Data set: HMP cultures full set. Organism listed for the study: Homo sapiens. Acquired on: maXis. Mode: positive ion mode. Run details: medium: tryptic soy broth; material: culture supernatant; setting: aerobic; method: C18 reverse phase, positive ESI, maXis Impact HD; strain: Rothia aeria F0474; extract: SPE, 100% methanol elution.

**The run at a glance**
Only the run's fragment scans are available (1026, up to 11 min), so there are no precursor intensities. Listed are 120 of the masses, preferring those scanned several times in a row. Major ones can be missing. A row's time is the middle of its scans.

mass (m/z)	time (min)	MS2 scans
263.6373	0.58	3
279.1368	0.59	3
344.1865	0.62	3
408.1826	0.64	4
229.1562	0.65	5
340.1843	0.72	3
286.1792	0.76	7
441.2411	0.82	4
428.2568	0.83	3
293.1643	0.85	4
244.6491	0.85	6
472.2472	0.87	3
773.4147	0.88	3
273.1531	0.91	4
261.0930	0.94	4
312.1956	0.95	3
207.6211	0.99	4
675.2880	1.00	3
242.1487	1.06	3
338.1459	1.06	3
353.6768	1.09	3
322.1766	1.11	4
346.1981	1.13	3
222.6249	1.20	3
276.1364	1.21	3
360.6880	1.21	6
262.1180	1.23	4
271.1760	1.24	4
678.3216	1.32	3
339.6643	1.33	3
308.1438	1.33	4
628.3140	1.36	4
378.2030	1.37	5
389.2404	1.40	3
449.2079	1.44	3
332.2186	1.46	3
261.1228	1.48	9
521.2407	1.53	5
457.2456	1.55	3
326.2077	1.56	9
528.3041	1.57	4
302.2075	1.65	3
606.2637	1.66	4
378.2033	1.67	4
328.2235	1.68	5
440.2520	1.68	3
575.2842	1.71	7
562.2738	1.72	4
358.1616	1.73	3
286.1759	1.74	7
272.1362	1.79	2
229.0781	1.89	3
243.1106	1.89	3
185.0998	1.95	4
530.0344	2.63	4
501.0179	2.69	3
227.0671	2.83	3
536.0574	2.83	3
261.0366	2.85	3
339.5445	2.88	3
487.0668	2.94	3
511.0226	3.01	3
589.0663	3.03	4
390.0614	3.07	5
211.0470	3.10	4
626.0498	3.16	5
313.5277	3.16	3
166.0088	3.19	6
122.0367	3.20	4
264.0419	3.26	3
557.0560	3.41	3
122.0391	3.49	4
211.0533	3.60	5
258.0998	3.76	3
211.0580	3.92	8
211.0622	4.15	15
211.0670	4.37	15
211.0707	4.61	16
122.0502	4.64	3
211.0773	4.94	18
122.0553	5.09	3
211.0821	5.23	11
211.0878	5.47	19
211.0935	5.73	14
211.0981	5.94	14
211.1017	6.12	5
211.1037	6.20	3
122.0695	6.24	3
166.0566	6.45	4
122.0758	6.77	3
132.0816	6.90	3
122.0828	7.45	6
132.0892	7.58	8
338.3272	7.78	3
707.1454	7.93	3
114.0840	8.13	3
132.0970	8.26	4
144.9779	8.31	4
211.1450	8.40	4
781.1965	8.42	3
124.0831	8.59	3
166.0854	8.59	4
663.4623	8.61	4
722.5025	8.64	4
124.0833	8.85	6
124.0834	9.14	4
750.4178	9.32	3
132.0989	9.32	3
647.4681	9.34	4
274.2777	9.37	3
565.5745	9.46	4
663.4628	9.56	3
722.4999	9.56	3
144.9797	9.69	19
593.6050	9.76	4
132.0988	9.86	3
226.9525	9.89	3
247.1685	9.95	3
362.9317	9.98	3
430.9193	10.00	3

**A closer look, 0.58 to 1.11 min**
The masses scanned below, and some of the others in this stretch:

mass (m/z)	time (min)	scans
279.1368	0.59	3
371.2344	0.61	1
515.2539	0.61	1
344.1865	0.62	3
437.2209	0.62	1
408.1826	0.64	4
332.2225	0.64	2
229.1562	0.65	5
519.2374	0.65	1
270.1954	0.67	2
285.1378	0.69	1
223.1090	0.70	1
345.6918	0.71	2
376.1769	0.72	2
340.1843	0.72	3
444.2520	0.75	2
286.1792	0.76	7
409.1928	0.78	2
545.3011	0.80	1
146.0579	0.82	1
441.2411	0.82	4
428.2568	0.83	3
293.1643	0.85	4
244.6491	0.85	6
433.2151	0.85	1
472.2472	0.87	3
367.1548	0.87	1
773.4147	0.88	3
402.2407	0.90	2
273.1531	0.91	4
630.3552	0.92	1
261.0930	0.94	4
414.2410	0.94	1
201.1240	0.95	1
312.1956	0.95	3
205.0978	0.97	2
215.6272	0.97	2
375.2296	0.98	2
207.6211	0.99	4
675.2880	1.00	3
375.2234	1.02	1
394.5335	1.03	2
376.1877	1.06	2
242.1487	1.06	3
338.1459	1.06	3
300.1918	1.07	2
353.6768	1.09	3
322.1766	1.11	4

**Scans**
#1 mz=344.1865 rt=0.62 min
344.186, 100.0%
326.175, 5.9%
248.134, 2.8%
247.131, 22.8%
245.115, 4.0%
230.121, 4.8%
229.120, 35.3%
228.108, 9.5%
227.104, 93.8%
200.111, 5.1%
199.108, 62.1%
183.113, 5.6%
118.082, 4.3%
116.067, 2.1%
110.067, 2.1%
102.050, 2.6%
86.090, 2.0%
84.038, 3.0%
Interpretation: Best ion formula, uncertain: C20H26NO4+. This scan alone may not settle the call.

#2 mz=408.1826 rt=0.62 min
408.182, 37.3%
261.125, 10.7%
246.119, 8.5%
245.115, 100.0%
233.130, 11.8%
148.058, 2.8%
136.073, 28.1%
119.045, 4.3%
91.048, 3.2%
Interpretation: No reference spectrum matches. Formula: undetermined.

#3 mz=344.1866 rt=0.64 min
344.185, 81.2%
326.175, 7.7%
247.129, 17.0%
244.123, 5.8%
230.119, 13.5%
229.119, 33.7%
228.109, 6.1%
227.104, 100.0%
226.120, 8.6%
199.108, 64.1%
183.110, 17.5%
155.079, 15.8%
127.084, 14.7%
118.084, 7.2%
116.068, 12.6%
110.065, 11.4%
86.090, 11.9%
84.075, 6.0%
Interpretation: Best ion formula, uncertain: C20H26NO4+. This scan alone may not settle the call. Some main peaks are unassigned, so the spectrum may be mixed.

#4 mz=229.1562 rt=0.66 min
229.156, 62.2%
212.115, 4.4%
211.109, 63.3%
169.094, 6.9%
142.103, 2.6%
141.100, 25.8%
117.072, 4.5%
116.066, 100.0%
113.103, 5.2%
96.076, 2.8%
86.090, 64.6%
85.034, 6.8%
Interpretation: Ion C11H21N2O3+, likely [M+H]+ of C11H20N2O3; structure open. Some main peaks are unassigned, so the spectrum may be mixed.

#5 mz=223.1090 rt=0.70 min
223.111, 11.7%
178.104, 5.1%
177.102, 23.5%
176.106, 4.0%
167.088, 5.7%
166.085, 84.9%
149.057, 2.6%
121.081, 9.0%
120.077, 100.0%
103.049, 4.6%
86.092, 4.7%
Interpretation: Putatively Glycyl-L-phenylalanine (C11H14N2O3, [M+H]+): NCC(=O)NC(Cc1ccccc1)C(=O)O. (Carboxylic acids and derivatives).
Peak assignments:
  177.102 C10H13N2O+ (loss of CH2O2)
  166.085 C9H12NO2+ (piece *NC(Cc1ccccc1)C(=O)O)
  103.049 C3H7N2O2+

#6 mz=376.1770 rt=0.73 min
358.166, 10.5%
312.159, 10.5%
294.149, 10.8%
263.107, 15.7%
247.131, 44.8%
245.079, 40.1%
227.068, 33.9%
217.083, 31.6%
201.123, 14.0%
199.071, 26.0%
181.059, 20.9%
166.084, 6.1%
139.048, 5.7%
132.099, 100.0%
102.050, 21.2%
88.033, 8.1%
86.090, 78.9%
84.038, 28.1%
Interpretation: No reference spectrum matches. Formula: undetermined. Neutral losses: H2O to 358.166, CH2O2 + H2O to 312.159.

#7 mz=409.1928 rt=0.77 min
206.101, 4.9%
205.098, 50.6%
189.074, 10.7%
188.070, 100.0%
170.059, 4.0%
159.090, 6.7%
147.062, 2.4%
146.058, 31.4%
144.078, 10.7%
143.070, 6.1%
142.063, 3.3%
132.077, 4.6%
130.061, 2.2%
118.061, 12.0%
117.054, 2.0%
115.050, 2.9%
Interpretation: The ion at 205.098 would be the monomer if this is a proton-bound dimer. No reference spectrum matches. Formula: undetermined.

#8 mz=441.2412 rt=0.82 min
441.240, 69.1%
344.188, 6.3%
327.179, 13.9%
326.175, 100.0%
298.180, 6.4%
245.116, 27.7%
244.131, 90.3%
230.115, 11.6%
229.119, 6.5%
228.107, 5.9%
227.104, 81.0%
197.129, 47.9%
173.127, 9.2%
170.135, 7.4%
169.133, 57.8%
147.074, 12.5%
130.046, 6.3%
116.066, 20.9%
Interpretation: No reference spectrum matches. Formula candidates: C22H37N2O5S+ 0.39.

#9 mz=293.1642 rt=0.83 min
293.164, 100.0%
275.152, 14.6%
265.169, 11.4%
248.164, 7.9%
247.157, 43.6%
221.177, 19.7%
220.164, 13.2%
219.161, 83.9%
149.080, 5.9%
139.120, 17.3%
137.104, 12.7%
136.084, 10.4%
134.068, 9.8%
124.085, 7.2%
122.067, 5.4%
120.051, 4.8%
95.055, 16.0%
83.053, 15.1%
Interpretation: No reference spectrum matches. Formula: undetermined. Neutral losses: H2O to 275.152, CO to 265.169, CH2O2 to 247.157.

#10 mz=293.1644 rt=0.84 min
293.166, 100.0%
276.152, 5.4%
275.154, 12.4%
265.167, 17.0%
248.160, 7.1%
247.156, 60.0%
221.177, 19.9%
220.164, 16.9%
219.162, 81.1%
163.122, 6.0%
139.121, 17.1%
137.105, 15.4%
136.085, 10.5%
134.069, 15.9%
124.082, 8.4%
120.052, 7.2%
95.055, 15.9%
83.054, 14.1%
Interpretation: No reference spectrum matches. Formula candidates: C11H25N4O3S+ 0.52. Top candidate: [M+H]+ of C11H24N4O3S. Under C11H25N4O3S+: fragments: 275.154 C11H23N4O2S+, 265.167 C10H25N4O2S+, 247.156 C10H23N4OS+, 221.177 C9H25N4S+, 219.162 C9H23N4S+, 163.122 C10H15N2+. Neutral losses: H2O to 275.154, CO to 265.167.

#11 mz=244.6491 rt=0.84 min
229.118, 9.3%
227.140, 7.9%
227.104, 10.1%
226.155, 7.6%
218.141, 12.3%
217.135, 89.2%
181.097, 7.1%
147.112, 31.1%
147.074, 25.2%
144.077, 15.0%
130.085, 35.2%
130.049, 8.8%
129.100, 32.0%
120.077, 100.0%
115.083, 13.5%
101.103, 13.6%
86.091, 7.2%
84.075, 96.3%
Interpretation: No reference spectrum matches. Formula: undetermined.

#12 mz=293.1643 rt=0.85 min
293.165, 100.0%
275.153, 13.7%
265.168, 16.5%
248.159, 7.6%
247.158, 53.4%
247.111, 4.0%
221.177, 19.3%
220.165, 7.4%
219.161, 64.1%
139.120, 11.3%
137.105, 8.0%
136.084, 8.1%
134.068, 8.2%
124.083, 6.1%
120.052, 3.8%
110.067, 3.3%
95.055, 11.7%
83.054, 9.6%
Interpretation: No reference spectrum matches. Formula: undetermined. Neutral losses: H2O to 275.153, CO to 265.168, CH2O2 to 247.158.

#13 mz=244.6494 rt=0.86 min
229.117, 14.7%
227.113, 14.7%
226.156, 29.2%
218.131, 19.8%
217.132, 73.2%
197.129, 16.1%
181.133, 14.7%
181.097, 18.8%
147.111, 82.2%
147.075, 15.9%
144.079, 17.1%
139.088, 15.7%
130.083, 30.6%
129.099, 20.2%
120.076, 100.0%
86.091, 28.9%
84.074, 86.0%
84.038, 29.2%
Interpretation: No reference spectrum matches. Formula: undetermined.

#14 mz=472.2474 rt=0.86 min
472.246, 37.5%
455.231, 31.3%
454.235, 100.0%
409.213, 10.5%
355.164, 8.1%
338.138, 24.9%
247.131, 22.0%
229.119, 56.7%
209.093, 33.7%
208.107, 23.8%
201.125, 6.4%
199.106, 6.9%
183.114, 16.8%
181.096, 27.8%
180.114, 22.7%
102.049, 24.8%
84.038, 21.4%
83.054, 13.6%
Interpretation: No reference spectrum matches. Formula candidates: C22H38N3O6S+ 0.29. Neutral losses: H2O to 454.235.

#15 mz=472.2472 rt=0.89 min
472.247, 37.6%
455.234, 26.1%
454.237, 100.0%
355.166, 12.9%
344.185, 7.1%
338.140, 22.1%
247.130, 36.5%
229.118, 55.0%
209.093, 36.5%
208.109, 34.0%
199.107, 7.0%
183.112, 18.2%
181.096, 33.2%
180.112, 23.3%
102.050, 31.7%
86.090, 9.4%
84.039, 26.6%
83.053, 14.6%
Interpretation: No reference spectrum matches. Formula candidates: C22H38N3O6S+ 0.28. Neutral losses: H2O to 454.237.

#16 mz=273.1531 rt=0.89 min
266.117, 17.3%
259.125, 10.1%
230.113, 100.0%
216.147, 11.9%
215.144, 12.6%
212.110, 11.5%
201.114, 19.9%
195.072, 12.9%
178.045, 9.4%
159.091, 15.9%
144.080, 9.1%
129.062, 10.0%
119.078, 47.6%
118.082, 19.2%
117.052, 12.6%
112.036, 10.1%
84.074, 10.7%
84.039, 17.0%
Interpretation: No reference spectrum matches. Formula: undetermined.

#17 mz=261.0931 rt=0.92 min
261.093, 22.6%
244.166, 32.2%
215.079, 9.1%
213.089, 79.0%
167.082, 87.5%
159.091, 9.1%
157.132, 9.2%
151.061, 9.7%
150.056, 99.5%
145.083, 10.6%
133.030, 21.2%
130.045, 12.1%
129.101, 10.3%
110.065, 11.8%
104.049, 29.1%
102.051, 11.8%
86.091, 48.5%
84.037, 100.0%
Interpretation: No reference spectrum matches. Formula: undetermined. Neutral losses: CH4S to 213.089.

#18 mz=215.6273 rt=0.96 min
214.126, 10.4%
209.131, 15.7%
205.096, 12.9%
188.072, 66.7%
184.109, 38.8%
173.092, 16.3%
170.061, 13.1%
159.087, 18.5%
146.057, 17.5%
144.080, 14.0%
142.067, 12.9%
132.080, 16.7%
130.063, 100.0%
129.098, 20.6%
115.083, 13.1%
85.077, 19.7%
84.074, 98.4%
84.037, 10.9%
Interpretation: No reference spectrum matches. Formula: undetermined.

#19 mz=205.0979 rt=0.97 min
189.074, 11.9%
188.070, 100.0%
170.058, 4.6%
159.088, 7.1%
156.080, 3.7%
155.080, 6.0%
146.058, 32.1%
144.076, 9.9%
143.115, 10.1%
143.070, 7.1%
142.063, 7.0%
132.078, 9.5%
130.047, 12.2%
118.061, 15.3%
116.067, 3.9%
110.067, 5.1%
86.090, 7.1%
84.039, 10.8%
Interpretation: Likely Tryptophan, NC(Cc1c[nH]c2ccccc12)C(=O)O (C11H12N2O2, [M+H]+). This scan alone may not settle the call. Estimated probability 0.70.
Possible structures for C11H12N2O2 [M+H]+ (probability):
  Tryptophan, NC(Cc1c[nH]c2ccccc12)C(=O)O, p=0.70
  none of these, p=0.30
Peak assignments:
  188.070 C11H10NO2+ (loss of NH3)
  170.058 C11H8NO+ (loss of H2O + NH3)

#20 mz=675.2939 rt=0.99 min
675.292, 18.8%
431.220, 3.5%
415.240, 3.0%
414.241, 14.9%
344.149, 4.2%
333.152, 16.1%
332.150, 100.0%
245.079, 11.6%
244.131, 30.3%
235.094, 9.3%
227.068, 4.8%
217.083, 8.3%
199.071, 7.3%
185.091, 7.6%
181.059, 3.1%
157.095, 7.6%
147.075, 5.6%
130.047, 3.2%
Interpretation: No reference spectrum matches. Formula: undetermined.

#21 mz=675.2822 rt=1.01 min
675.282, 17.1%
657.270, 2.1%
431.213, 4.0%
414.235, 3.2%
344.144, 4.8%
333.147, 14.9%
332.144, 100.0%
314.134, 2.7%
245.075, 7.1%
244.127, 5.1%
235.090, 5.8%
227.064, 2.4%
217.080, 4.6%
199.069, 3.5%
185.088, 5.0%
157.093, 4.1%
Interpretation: Ion C27H43N6O14+, likely [M+H]+ of C27H42N6O14; structure open. Estimated probability 0.97.
Peak assignments:
  675.282 precursor
  245.075 C9H13N2O6+

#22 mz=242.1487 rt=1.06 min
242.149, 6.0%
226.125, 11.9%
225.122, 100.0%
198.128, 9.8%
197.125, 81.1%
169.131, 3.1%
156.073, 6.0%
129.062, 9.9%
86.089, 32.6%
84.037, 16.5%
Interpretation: Ion C11H20N3O3+, likely [M+H]+ of C11H19N3O3; structure open. Some main peaks are unassigned, so the spectrum may be mixed.

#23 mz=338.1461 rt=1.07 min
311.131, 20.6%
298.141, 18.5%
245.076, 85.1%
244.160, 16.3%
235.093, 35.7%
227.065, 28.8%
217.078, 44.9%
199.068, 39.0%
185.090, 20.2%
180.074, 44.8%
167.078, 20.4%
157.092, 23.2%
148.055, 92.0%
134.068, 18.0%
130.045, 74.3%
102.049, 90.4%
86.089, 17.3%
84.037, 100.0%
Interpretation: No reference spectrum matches. Formula: undetermined.

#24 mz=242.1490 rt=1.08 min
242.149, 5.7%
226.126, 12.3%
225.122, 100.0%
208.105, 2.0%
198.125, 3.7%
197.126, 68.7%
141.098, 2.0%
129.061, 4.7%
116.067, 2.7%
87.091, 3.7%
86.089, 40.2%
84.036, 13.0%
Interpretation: Ion C11H20N3O3+, likely [M+H]+ of C11H19N3O3; structure open. Some main peaks are unassigned, so the spectrum may be mixed.

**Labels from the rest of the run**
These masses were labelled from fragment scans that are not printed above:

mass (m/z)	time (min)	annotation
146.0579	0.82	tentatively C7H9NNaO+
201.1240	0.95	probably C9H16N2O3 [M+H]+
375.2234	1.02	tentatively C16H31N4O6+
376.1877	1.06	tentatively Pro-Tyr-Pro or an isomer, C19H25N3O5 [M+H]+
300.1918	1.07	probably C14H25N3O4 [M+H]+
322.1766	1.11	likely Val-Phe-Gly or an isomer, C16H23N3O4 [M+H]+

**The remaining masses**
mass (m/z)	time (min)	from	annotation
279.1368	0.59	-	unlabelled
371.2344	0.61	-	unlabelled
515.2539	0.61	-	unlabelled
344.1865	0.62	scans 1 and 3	tentatively C20H26NO4+
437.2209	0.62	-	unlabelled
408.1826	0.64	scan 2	unlabelled
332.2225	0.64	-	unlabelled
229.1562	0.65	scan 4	probably C11H20N2O3 [M+H]+ (the spectrum may be mixed)
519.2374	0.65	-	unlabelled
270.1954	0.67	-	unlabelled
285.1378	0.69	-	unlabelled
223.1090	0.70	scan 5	putatively Glycyl-L-phenylalanine, C11H14N2O3 [M+H]+
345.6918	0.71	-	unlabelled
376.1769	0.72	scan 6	unlabelled
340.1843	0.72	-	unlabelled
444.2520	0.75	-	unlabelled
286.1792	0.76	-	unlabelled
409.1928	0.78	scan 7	unlabelled
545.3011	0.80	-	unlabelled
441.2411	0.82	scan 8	unlabelled
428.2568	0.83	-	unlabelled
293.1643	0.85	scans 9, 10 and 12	unlabelled
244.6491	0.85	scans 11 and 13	unlabelled
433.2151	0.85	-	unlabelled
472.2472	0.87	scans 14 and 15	unlabelled
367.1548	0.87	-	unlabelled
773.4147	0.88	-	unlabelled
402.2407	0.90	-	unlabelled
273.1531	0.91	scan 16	unlabelled
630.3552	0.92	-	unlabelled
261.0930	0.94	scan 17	unlabelled
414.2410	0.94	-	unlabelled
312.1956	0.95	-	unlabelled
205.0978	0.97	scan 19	likely Tryptophan, C11H12N2O2 [M+H]+
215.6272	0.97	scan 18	unlabelled
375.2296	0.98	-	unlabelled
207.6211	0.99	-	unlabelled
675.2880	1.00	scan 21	probably C27H42N6O14 [M+H]+
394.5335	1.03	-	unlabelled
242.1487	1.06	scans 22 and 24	probably C11H19N3O3 [M+H]+ (the spectrum may be mixed)
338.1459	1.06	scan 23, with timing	probably [M+K]+ of the molecule that gives 300.1918 (C14H25N3O4)
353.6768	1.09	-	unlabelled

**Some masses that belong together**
- At 1.07 min, 2 masses probably come from one molecule, C14H25N3O4: 300.1918 [M+H]+ and 338.1459 [M+K]+.